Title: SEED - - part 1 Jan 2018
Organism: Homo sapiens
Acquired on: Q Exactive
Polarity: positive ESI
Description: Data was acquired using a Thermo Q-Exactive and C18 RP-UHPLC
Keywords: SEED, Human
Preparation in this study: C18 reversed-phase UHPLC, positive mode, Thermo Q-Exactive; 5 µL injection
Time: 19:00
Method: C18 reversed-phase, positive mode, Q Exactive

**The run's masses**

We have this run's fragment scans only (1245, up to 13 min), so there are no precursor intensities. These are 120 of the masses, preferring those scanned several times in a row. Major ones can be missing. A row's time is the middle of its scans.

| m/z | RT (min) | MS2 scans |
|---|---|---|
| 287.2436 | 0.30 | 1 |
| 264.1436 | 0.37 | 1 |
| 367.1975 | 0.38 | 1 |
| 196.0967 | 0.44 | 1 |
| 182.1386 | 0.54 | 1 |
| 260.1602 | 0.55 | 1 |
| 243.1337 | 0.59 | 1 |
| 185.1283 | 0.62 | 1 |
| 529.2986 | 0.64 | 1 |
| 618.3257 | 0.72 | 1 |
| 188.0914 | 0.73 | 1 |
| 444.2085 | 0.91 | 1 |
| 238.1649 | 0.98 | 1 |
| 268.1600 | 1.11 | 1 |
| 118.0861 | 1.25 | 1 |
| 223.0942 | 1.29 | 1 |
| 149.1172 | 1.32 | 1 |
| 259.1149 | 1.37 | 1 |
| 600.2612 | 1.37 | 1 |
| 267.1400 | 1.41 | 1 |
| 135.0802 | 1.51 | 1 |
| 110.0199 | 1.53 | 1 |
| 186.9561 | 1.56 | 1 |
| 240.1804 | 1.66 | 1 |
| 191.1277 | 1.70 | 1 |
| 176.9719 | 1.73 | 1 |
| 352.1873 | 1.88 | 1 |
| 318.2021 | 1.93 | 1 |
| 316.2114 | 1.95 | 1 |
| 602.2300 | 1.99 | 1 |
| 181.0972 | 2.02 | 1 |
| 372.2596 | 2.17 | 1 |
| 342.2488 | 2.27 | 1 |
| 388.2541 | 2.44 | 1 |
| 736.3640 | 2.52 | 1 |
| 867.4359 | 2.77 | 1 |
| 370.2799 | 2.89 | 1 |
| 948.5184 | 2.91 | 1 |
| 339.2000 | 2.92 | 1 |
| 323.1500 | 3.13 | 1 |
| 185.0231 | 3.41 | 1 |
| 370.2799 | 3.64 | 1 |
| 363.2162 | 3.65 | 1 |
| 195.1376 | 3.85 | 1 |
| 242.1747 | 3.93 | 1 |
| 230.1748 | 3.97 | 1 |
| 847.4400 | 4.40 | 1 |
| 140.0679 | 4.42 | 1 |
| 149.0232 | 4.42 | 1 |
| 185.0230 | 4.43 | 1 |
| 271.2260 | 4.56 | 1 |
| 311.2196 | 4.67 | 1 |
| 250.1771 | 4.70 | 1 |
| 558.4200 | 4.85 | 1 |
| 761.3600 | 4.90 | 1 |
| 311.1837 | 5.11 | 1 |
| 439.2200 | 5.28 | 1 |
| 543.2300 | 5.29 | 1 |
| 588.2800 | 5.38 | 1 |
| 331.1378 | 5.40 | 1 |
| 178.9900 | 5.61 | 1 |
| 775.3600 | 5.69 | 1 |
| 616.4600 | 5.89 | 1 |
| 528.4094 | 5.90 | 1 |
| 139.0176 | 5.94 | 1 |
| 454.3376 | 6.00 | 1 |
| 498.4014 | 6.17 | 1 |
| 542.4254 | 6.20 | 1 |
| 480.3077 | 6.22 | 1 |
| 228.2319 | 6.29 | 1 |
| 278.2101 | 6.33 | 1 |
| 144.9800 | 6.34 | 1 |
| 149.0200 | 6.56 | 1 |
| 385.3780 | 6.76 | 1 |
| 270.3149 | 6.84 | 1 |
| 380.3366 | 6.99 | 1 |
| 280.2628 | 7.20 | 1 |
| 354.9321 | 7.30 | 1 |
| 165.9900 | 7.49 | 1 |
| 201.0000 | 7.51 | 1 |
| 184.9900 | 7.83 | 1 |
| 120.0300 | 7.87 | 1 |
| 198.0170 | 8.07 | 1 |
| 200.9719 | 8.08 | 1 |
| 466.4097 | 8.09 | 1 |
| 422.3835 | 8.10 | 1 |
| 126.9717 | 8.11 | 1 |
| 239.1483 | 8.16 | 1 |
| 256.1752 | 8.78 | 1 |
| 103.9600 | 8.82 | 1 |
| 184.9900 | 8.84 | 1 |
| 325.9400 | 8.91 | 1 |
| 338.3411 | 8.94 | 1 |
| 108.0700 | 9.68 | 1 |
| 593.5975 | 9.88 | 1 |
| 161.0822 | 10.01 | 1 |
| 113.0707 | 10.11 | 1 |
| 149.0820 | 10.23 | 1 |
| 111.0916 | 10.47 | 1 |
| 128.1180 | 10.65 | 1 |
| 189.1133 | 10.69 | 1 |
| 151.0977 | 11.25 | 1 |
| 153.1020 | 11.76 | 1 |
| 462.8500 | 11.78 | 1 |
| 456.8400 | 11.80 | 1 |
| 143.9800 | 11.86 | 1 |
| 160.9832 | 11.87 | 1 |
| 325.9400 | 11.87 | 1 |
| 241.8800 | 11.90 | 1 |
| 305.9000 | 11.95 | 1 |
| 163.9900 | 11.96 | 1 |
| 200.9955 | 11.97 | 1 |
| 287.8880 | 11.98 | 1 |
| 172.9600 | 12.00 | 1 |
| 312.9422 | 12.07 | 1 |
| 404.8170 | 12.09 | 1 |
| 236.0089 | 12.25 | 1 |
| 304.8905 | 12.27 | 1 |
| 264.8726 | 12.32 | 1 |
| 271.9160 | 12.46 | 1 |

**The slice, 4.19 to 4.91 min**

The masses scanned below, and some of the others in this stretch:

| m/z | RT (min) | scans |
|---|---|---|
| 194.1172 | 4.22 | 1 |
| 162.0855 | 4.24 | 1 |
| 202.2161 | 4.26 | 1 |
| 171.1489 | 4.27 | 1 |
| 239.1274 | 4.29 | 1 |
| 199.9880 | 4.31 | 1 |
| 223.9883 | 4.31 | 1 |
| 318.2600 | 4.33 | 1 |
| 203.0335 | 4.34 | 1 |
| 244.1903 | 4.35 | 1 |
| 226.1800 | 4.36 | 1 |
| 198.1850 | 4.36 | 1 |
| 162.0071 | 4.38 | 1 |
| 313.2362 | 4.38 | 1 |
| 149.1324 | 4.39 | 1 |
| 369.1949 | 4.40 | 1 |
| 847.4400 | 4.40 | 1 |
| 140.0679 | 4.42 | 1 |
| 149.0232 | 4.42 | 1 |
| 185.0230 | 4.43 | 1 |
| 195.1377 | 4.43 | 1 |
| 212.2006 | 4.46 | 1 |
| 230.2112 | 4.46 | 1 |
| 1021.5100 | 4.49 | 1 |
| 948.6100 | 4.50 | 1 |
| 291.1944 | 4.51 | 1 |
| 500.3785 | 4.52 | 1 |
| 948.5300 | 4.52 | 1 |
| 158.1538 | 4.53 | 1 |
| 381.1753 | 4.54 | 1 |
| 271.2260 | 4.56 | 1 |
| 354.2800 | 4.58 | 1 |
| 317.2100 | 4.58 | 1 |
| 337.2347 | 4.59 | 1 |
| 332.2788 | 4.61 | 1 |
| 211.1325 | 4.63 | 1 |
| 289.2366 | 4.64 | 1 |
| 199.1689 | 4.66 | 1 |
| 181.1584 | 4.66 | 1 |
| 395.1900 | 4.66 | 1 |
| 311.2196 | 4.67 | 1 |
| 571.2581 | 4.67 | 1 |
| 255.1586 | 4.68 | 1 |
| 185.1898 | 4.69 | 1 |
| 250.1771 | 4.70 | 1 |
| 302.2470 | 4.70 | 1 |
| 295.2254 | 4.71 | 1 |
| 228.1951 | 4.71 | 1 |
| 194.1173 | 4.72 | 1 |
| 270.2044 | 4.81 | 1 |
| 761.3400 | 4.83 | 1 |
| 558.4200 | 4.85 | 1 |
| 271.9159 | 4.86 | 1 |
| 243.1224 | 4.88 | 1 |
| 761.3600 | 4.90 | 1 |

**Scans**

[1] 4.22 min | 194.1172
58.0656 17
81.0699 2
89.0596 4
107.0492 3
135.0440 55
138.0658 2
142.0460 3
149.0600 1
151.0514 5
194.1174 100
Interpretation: [M]+ of C11H16NO2; best candidate, uncertain: (4-carboxyphenyl)methyl-trimethylazanium, C[N+](C)(C)Cc1ccc(C(=O)O)cc1.
Peaks: 58.0656 C3H8N+ loss of C8H8O2; 107.0492 C7H7O+ loss of C4H9NO; 135.0440 C8H7O2+ loss of C3H9N; 194.1174 C11H16NO2+ (precursor)
Candidates for C11H16NO2 [M]+, with the chance of each: (4-carboxyphenyl)methyl-trimethylazanium, C[N+](C)(C)Cc1ccc(C(=O)O)cc1 0.56; (3-carboxyphenyl)methyl-trimethylazanium, C[N+](C)(C)Cc1cccc(C(=O)O)c1 0.06; not listed 0.38

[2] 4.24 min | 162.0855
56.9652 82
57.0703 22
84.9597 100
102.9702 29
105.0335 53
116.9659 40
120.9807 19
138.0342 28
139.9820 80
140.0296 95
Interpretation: Formula: undetermined. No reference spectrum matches.

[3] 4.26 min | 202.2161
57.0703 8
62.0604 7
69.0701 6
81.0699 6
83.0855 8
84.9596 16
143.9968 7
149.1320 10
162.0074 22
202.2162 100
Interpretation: Ion formula probably C12H28NO+.

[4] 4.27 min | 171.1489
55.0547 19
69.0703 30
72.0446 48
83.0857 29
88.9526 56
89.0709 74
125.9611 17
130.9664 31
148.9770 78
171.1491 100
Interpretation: Likely formula C9H18N2O ([M+H]+, ion C9H19N2O+).

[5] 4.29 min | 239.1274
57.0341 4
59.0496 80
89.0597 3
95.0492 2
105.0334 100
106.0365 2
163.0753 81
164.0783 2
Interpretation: Likely formula C13H18O4 ([M+H]+, ion C13H19O4+).
Peaks: 57.0341 C3H5O+ loss of C10H14O3; 59.0496 C3H7O+ loss of C10H12O3; 105.0334 C7H5O+ loss of C6H14O3; 163.0753 C10H11O2+ loss of C3H8O2
Candidates for C13H18O4 [M+H]+, with the chance of each: 2-[2-(2-methoxyethoxy)ethoxy]-1-phenylethanone, COCCOCCOCC(=O)c1ccccc1 0.14; 1-(2-hydroxypropoxy)propan-2-yl benzoate, CC(O)COCC(C)OC(=O)c1ccccc1 0.09; not listed 0.77

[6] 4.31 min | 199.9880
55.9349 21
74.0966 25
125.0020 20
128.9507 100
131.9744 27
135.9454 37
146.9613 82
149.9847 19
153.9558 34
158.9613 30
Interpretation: Likely inorganic or metal-containing ion.

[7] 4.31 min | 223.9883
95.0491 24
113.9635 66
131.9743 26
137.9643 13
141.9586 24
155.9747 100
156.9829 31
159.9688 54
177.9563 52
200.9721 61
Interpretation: Likely inorganic or metal-containing ion.

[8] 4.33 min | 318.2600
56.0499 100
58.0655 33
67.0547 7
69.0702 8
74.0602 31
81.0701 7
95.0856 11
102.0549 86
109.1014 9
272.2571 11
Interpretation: Fragments with one fitting formula: 109.1014 C8H13+, 102.0549 C4H8NO2+, 95.0856 C7H11+, 81.0701 C6H9+, 74.0602 C3H8NO+, 69.0702 C5H9+, 67.0547 C5H7+, 58.0655 C3H8N+, 56.0499 C3H6N+. Formula: undetermined. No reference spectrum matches.

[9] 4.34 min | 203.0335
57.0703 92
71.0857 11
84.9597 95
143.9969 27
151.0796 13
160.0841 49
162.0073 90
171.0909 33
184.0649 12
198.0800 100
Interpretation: Likely calcium adduct ion: CaC5H11N2O4+. A better scan would help confirm this.

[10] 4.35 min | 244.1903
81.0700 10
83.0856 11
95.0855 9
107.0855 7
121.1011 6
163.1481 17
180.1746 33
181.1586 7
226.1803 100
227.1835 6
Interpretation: Likely formula C13H25NO3 ([M+H]+, ion C13H26NO3+). Likely class: Fatty Acyls.
Peaks: 81.0700 C6H9+ loss of C7H17NO3; 83.0856 C6H11+ loss of C7H15NO3; 95.0855 C7H11+ loss of C6H15NO3; 107.0855 C8H11+; 121.1011 C9H13+; 163.1481 C12H19+; 180.1746 C12H22N+ loss of CH2O2 + H2O; 181.1586 C12H21O+ loss of CH5NO2; 226.1803 C13H24NO2+ loss of H2O
Candidates for C13H25NO3 [M+H]+, with the chance of each: 13-amino-13-oxotridecanoic acid, NC(=O)CCCCCCCCCCCC(=O)O (in silico) 0.21; not listed 0.79

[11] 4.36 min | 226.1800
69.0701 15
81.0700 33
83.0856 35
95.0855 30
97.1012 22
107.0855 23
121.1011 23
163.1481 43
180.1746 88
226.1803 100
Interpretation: Comes out with scan 10, and the two masses fit one molecule, C13H25NO3, as [M+H]+ there and [M+H-H2O]+ here. The ion is then C13H24NO2+.
Peaks: 69.0701 C5H9+ loss of C8H15NO2; 81.0700 C6H9+ loss of C7H15NO2; 83.0856 C6H11+ loss of C7H13NO2; 95.0855 C7H11+ loss of C6H13NO2; 97.1012 C7H13+ loss of C6H11NO2; 107.0855 C8H11+ loss of C5H13NO2; 121.1011 C9H13+ loss of C4H11NO2; 163.1481 C12H19+ loss of CH5NO2; 180.1746 C12H22N+ loss of CH2O2; 226.1803 C13H24NO2+ (precursor)

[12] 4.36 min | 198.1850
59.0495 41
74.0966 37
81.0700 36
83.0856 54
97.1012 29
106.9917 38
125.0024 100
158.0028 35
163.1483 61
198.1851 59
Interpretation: Ion formula C12H24NO+; adduct and structure open.
Peaks: 59.0495 C3H7O+ loss of C9H17N; 74.0966 C4H12N+ loss of C8H12O; 81.0700 C6H9+ loss of C6H15NO; 83.0856 C6H11+ loss of C6H13NO; 97.1012 C7H13+ loss of C5H11NO; 163.1483 C12H19+ loss of H2O + NH3; 198.1851 C12H24NO+ (precursor)

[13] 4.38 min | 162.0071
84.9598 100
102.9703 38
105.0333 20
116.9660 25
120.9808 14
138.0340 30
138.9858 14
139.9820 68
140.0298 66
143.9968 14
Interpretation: Likely inorganic or metal-containing ion.

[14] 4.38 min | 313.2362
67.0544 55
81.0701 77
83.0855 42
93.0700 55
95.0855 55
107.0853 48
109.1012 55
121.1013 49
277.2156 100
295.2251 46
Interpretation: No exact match. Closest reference: FA 18:2;O3 ([M+H-H2O]+ 311.2217), shifted by +2.0157 (+H2). Ion formula C18H33O4+. Reads as two more hydrogens (a reduced form). The scaffold is a hypothesis.
Peaks: 67.0544 C5H7+; 81.0701 C6H9+; 83.0855 C6H11+; 93.0700 C7H9+; 95.0855 C7H11+; 107.0853 C8H11+; 109.1012 C8H13+; 121.1013 C9H13+ loss of C9H20O4; 277.2156 C18H29O2+ loss of 2 H2O

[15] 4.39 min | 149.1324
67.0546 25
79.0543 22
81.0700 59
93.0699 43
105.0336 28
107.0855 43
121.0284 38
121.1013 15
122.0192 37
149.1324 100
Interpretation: Ion formula C11H17+; adduct and structure open.
Peaks: 67.0546 C5H7+ loss of C6H10; 79.0543 C6H7+ loss of C5H10; 81.0700 C6H9+ loss of C5H8; 93.0699 C7H9+ loss of C4H8; 107.0855 C8H11+ loss of C3H6; 121.1013 C9H13+ loss of C2H4; 149.1324 C11H17+ (precursor)

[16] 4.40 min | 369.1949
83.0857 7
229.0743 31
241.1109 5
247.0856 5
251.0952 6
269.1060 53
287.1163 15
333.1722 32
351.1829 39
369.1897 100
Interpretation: Fragments with one fitting formula: 83.0857 C6H11+. Ranked ion formulas (unconfirmed): C16H33O7S+ 0.47. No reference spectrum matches.

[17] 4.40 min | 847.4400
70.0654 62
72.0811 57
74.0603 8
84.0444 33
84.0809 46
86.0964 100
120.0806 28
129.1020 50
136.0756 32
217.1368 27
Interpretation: Fragments with one fitting formula: 136.0756 C8H10NO+, 129.1020 C6H13N2O+, 120.0806 C8H10N+, 86.0964 C5H12N+, 84.0809 C5H10N+, 84.0444 C4H6NO+, 74.0603 C3H8NO+, 72.0811 C4H10N+, 70.0654 C4H8N+. Often a marker: 136.0756 (tyrosine immonium), 120.0806 (phenylalanine immonium), 86.0964 (leucine or isoleucine immonium); isomers are possible. Formula: undetermined. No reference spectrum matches.

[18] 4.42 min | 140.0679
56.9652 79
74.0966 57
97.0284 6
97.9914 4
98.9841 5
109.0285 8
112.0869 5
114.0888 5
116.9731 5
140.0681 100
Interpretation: Ion formula C5H11NNaO2+; adduct and structure open. This ion alone may not settle the call. Much of the strong signal is not assigned to this ion.

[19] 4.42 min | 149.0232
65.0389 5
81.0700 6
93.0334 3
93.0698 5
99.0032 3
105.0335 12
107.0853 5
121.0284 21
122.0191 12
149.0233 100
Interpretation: Ion formula C8H5O3+; adduct and structure open.

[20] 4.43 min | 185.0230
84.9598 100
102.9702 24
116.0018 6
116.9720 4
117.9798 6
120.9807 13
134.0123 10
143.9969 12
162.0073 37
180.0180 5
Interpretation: Likely calcium adduct ion: CaC5H9N2O3+.

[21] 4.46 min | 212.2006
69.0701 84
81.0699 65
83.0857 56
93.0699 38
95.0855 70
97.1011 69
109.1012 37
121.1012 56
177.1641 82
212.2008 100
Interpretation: Ion formula C13H26NO+; adduct and structure open.
Peaks: 69.0701 C5H9+ loss of C8H17NO; 81.0699 C6H9+ loss of C7H17NO; 83.0857 C6H11+ loss of C7H15NO; 93.0699 C7H9+; 95.0855 C7H11+ loss of C6H15NO; 97.1011 C7H13+ loss of C6H13NO; 109.1012 C8H13+ loss of C5H13NO; 177.1641 C13H21+ loss of H2O + NH3; 212.2008 C13H26NO+ (precursor)

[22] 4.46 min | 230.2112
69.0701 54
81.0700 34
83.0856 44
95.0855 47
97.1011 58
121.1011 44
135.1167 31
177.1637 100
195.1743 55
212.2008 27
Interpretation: Ion formula C13H28NO2+; adduct and structure open. Likely class: Fatty Acyls.
Peaks: 69.0701 C5H9+ loss of C8H19NO2; 81.0700 C6H9+; 83.0856 C6H11+ loss of C7H17NO2; 95.0855 C7H11+; 97.1011 C7H13+ loss of C6H15NO2; 121.1011 C9H13+; 135.1167 C10H15+; 177.1637 C13H21+ loss of 2 H2O + NH3; 195.1743 C13H23O+ loss of H2O + NH3; 212.2008 C13H26NO+ loss of H2O

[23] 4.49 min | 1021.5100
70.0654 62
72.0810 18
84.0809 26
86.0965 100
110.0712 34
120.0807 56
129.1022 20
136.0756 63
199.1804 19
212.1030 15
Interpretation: Fragments with one fitting formula: 136.0756 C8H10NO+, 129.1022 C6H13N2O+, 120.0807 C8H10N+, 110.0712 C5H8N3+, 86.0965 C5H12N+, 84.0809 C5H10N+, 72.0810 C4H10N+, 70.0654 C4H8N+. Often a marker: 136.0756 (tyrosine immonium), 120.0807 (phenylalanine immonium), 110.0712 (histidine immonium); isomers are possible. Formula: undetermined. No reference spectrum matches.

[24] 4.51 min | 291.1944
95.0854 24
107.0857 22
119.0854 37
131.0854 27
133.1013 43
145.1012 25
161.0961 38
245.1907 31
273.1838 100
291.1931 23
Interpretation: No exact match. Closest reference: 1,7,7-Trimethyl-1,2,3,3a,5a,6,7,8-Octahydrocyclopenta[c]pentalene-4-Carboxylic Acid, CC1CCC2C(C(=O)O)=CC3CC(C)(C)CC132 ([M+H]+ 235.1693), shifted by +56.0262 (+C3H4O). That gives C18H26O3 ([M+H]+). The formula is firmer than the structure.
Peaks: 95.0854 C7H11+ loss of C11H16O3; 107.0857 C8H11+ loss of C10H16O3; 119.0854 C9H11+ loss of C9H16O3; 131.0854 C10H11+ loss of C8H16O3; 133.1013 C10H13+ loss of C8H14O3; 145.1012 C11H13+ loss of C7H14O3; 161.0961 C11H13O+ loss of C7H14O2; 245.1907 C17H25O+ loss of CH2O2; 273.1838 C18H25O2+ loss of H2O; 291.1931 C18H27O3+ (precursor)

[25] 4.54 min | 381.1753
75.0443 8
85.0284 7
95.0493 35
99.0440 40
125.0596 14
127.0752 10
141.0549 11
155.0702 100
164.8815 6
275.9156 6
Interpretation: Ion formula C16H29O10+; adduct and structure open.
Peaks: 75.0443 C3H7O2+; 85.0284 C4H5O2+; 95.0493 C6H7O+; 99.0440 C5H7O2+; 125.0596 C7H9O2+; 127.0752 C7H11O2+; 141.0549 C7H9O3+; 155.0702 C8H11O3+

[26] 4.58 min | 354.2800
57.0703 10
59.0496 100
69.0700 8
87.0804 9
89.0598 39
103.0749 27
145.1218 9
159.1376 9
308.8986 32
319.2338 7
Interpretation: Fragments with one fitting formula: 89.0598 C4H9O2+, 87.0804 C5H11O+, 69.0700 C5H9+, 59.0496 C3H7O+, 57.0703 C4H9+. Often a marker: 89.0598 (polyethylene glycol unit); isomers are possible. Formula: undetermined. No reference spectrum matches.

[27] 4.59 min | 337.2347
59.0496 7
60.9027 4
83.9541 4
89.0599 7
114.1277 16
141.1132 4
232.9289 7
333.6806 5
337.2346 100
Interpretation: Ion formula C18H34NaO4+; adduct and structure open. This ion alone may not settle the call.

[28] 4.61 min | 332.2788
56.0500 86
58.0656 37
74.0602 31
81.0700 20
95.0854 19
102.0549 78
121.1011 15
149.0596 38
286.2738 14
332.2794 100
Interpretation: Likely formula C18H37NO4 ([M+H]+, ion C18H38NO4+).
Peaks: 56.0500 C3H6N+; 58.0656 C3H8N+; 74.0602 C3H8NO+; 81.0700 C6H9+; 95.0854 C7H11+; 102.0549 C4H8NO2+; 121.1011 C9H13+; 286.2738 C17H36NO2+ loss of CH2O2; 332.2794 C18H38NO4+ (precursor)

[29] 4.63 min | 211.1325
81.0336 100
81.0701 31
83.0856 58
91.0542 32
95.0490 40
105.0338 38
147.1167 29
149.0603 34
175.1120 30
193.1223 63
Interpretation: Ion formula C12H19O3+; adduct and structure open.
Peaks: 81.0336 C5H5O+ loss of C7H14O2; 81.0701 C6H9+ loss of C6H10O3; 83.0856 C6H11+ loss of C6H8O3; 91.0542 C7H7+ loss of C5H12O3; 95.0490 C6H7O+ loss of C6H12O2; 105.0338 C7H5O+; 147.1167 C11H15+ loss of CH2O2 + H2O; 149.0603 C9H9O2+; 175.1120 C12H15O+ loss of 2 H2O; 193.1223 C12H17O2+ loss of H2O
Candidates for C12H18O3 [M+H]+, with the chance of each: 2-furan-octanoic acid, O=C(O)CCCCCCCc1ccco1 0.47; not listed 0.53

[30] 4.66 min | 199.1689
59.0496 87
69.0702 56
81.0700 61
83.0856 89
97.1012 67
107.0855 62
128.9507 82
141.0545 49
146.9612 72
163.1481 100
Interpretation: Ion formula C12H23O2+; adduct and structure open.
Peaks: 59.0496 C3H7O+ loss of C9H16O; 69.0702 C5H9+ loss of C7H14O2; 81.0700 C6H9+ loss of C6H14O2; 83.0856 C6H11+ loss of C6H12O2; 97.1012 C7H13+ loss of C5H10O2; 107.0855 C8H11+; 163.1481 C12H19+ loss of 2 H2O

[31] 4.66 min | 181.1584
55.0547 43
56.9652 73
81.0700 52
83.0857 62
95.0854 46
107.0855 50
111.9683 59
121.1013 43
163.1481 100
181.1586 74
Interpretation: Ion formula C12H21O+; adduct and structure open.
Peaks: 55.0547 C4H7+ loss of C8H14O; 81.0700 C6H9+ loss of C6H12O; 83.0857 C6H11+ loss of C6H10O; 95.0854 C7H11+ loss of C5H10O; 107.0855 C8H11+ loss of C4H10O; 121.1013 C9H13+ loss of C3H8O; 163.1481 C12H19+ loss of H2O; 181.1586 C12H21O+ (precursor)

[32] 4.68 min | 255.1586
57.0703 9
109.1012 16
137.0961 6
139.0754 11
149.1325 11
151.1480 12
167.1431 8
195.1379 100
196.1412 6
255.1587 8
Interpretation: Ion formula C14H23O4+; adduct and structure open.
Peaks: 57.0703 C4H9+ loss of C10H14O4; 109.1012 C8H13+ loss of C6H10O4; 137.0961 C9H13O+ loss of C5H10O3; 139.0754 C8H11O2+ loss of C6H12O2; 149.1325 C11H17+ loss of C3H6O4; 151.1480 C11H19+ loss of C3H4O4; 167.1431 C11H19O+ loss of C3H4O3; 195.1379 C12H19O2+ loss of C2H4O2; 255.1587 C14H23O4+ (precursor)

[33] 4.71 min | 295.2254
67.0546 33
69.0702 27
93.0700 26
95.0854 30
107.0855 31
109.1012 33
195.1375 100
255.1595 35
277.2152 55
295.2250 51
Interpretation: Ion formula C18H31O3+; adduct and structure open.
Peaks: 67.0546 C5H7+; 69.0702 C5H9+; 93.0700 C7H9+; 95.0854 C7H11+; 107.0855 C8H11+ loss of C10H20O3; 109.1012 C8H13+ loss of C10H18O3; 195.1375 C12H19O2+ loss of C6H12O; 277.2152 C18H29O2+ loss of H2O; 295.2250 C18H31O3+ (precursor)

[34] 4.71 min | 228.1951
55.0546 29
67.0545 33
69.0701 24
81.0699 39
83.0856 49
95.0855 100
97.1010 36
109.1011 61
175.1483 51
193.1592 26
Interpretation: Ion formula C13H26NO2+; adduct and structure open.
Peaks: 55.0546 C4H7+ loss of C9H19NO2; 67.0545 C5H7+ loss of C8H19NO2; 69.0701 C5H9+ loss of C8H17NO2; 81.0699 C6H9+ loss of C7H17NO2; 83.0856 C6H11+ loss of C7H15NO2; 95.0855 C7H11+ loss of C6H15NO2; 97.1010 C7H13+ loss of C6H13NO2; 109.1011 C8H13+ loss of C5H13NO2; 175.1483 C13H19+ loss of 2 H2O + NH3; 193.1592 C13H21O+ loss of H2O + NH3

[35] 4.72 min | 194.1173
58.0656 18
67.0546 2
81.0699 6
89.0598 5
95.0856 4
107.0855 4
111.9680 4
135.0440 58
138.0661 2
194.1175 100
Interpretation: Ion formula C11H16NO2+; adduct and structure open.
Peaks: 58.0656 C3H8N+ loss of C8H8O2; 67.0546 C5H7+ loss of C6H9NO2; 81.0699 C6H9+ loss of C5H7NO2; 95.0856 C7H11+ loss of C4H5NO2; 107.0855 C8H11+ loss of C3H5NO2; 135.0440 C8H7O2+ loss of C3H9N; 194.1175 C11H16NO2+ (precursor)

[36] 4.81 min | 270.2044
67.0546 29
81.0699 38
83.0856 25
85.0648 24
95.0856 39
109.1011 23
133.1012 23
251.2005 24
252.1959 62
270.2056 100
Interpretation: Fragments with one fitting formula: 109.1011 C8H13+, 85.0648 C5H9O+, 81.0699 C6H9+, 67.0546 C5H7+. Formula: undetermined. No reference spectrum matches.

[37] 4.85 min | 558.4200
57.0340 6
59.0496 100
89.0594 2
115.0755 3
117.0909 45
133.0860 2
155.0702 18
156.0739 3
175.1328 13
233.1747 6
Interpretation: Best structure, with high confidence: PPG (9), CC(O)COC(C)COC(C)COC(C)COC(C)COC(C)COC(C)COC(C)COC(C)CO (C27H56O10, [M+NH4]+). Likely class: Organooxygen compounds.
Peaks: 57.0340 C3H5O+; 59.0496 C3H7O+; 117.0909 C6H13O2+; 155.0702 C8H11O3+; 175.1328 C9H19O3+; 233.1747 C12H25O4+
Candidates for C27H56O10 [M+NH4]+, with the chance of each: PPG (9), CC(O)COC(C)COC(C)COC(C)COC(C)COC(C)COC(C)COC(C)COC(C)CO 0.95; not listed 0.05

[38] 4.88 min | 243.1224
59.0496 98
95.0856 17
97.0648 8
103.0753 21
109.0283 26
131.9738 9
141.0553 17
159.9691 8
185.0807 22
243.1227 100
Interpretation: Ion formula C12H19O5+; adduct and structure open.
Peaks: 59.0496 C3H7O+ loss of C9H12O4; 95.0856 C7H11+ loss of C5H8O5; 97.0648 C6H9O+ loss of C6H10O4; 103.0753 C5H11O2+ loss of C7H8O3; 109.0283 C6H5O2+ loss of C6H14O3; 141.0553 C7H9O3+ loss of C5H10O2; 185.0807 C9H13O4+ loss of C3H6O; 243.1227 C12H19O5+ (precursor)

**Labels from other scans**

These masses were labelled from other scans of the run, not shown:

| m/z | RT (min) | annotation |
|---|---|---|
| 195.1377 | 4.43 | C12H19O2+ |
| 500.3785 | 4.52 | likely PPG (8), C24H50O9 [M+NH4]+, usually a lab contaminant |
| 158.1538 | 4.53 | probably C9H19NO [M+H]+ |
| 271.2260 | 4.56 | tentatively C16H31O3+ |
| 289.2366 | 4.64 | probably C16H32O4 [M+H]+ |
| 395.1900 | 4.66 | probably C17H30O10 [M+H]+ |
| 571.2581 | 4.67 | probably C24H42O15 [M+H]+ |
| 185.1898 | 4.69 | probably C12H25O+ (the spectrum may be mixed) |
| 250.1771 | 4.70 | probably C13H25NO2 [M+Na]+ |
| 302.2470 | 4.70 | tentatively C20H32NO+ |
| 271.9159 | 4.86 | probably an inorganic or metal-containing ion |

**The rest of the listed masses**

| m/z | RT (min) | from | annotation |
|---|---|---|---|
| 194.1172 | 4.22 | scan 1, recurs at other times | tentatively (4-carboxyphenyl)methyl-trimethylazanium, C11H16NO2 [M]+, usually a lab contaminant (perhaps background, or a peak's tail) |
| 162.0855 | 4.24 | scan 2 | not assigned |
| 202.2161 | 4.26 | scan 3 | tentatively C12H28NO+ |
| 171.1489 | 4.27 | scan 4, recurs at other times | probably C9H18N2O [M+H]+ (perhaps background, or a peak's tail) |
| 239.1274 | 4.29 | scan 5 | probably C13H18O4 [M+H]+ |
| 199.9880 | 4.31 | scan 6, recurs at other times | probably an inorganic or metal-containing ion (perhaps background, or a peak's tail) |
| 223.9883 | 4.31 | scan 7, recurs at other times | probably an inorganic or metal-containing ion (perhaps background, or a peak's tail) |
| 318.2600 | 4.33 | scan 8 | not assigned |
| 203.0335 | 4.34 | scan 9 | probably a calcium adduct ion |
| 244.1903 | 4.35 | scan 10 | probably C13H25NO3 [M+H]+ |
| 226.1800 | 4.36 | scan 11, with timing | probably [M+H-H2O]+ of the molecule that gives 244.1903 (C13H25NO3) |
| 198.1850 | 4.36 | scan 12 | C12H24NO+ |
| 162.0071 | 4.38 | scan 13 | probably an inorganic or metal-containing ion |
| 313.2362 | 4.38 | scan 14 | C18H33O4+ |
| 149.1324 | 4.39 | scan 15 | C11H17+ |
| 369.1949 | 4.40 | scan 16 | not assigned |
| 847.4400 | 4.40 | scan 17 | not assigned |
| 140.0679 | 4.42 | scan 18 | probably C5H11NNaO2+ (the spectrum may be mixed) |
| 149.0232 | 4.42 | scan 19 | probably C8H5O3+ |
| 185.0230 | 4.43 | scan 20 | probably a calcium adduct ion |
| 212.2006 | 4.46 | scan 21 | C13H26NO+ |
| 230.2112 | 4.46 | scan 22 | C13H28NO2+ |
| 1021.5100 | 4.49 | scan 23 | not assigned |
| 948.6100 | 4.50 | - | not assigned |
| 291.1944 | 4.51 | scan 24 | probably C18H26O3 [M+H]+ |
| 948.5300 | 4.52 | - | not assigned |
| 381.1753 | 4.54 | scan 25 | C16H29O10+ |
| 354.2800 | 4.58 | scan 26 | not assigned |
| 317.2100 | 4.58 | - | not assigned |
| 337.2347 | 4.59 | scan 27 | probably C18H34NaO4+ |
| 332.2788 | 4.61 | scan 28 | probably C18H37NO4 [M+H]+ |
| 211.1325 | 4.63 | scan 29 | C12H19O3+ |
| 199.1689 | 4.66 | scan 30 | C12H23O2+ |
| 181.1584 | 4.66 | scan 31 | C12H21O+ |
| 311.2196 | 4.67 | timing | probably [M+Na]+ of the molecule that gives 289.2366 (C16H32O4) |
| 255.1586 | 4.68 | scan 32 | C14H23O4+ |
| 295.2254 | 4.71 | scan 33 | C18H31O3+ |
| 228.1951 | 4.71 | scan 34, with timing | probably [M+H]+ of the molecule that gives 250.1771 (C13H25NO2) |
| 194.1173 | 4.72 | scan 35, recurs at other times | C11H16NO2+ (perhaps background, or a peak's tail) |
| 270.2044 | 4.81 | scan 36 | not assigned |
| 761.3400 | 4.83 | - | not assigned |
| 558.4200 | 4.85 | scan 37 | PPG (9), C27H56O10 [M+NH4]+, usually a lab contaminant |
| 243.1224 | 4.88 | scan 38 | C12H19O5+ |
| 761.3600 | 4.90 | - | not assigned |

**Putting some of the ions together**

- At 4.35 min, 2 masses probably come from one molecule, C13H25NO3: 244.1903 [M+H]+ and 226.1800 [M+H-H2O]+.
- At 4.64 min, 2 masses probably come from one molecule, C16H32O4: 289.2366 [M+H]+ and 311.2196 [M+Na]+.
- At 4.70 min, 2 masses probably come from one molecule, C13H25NO2: 250.1771 [M+Na]+ and 228.1951 [M+H]+.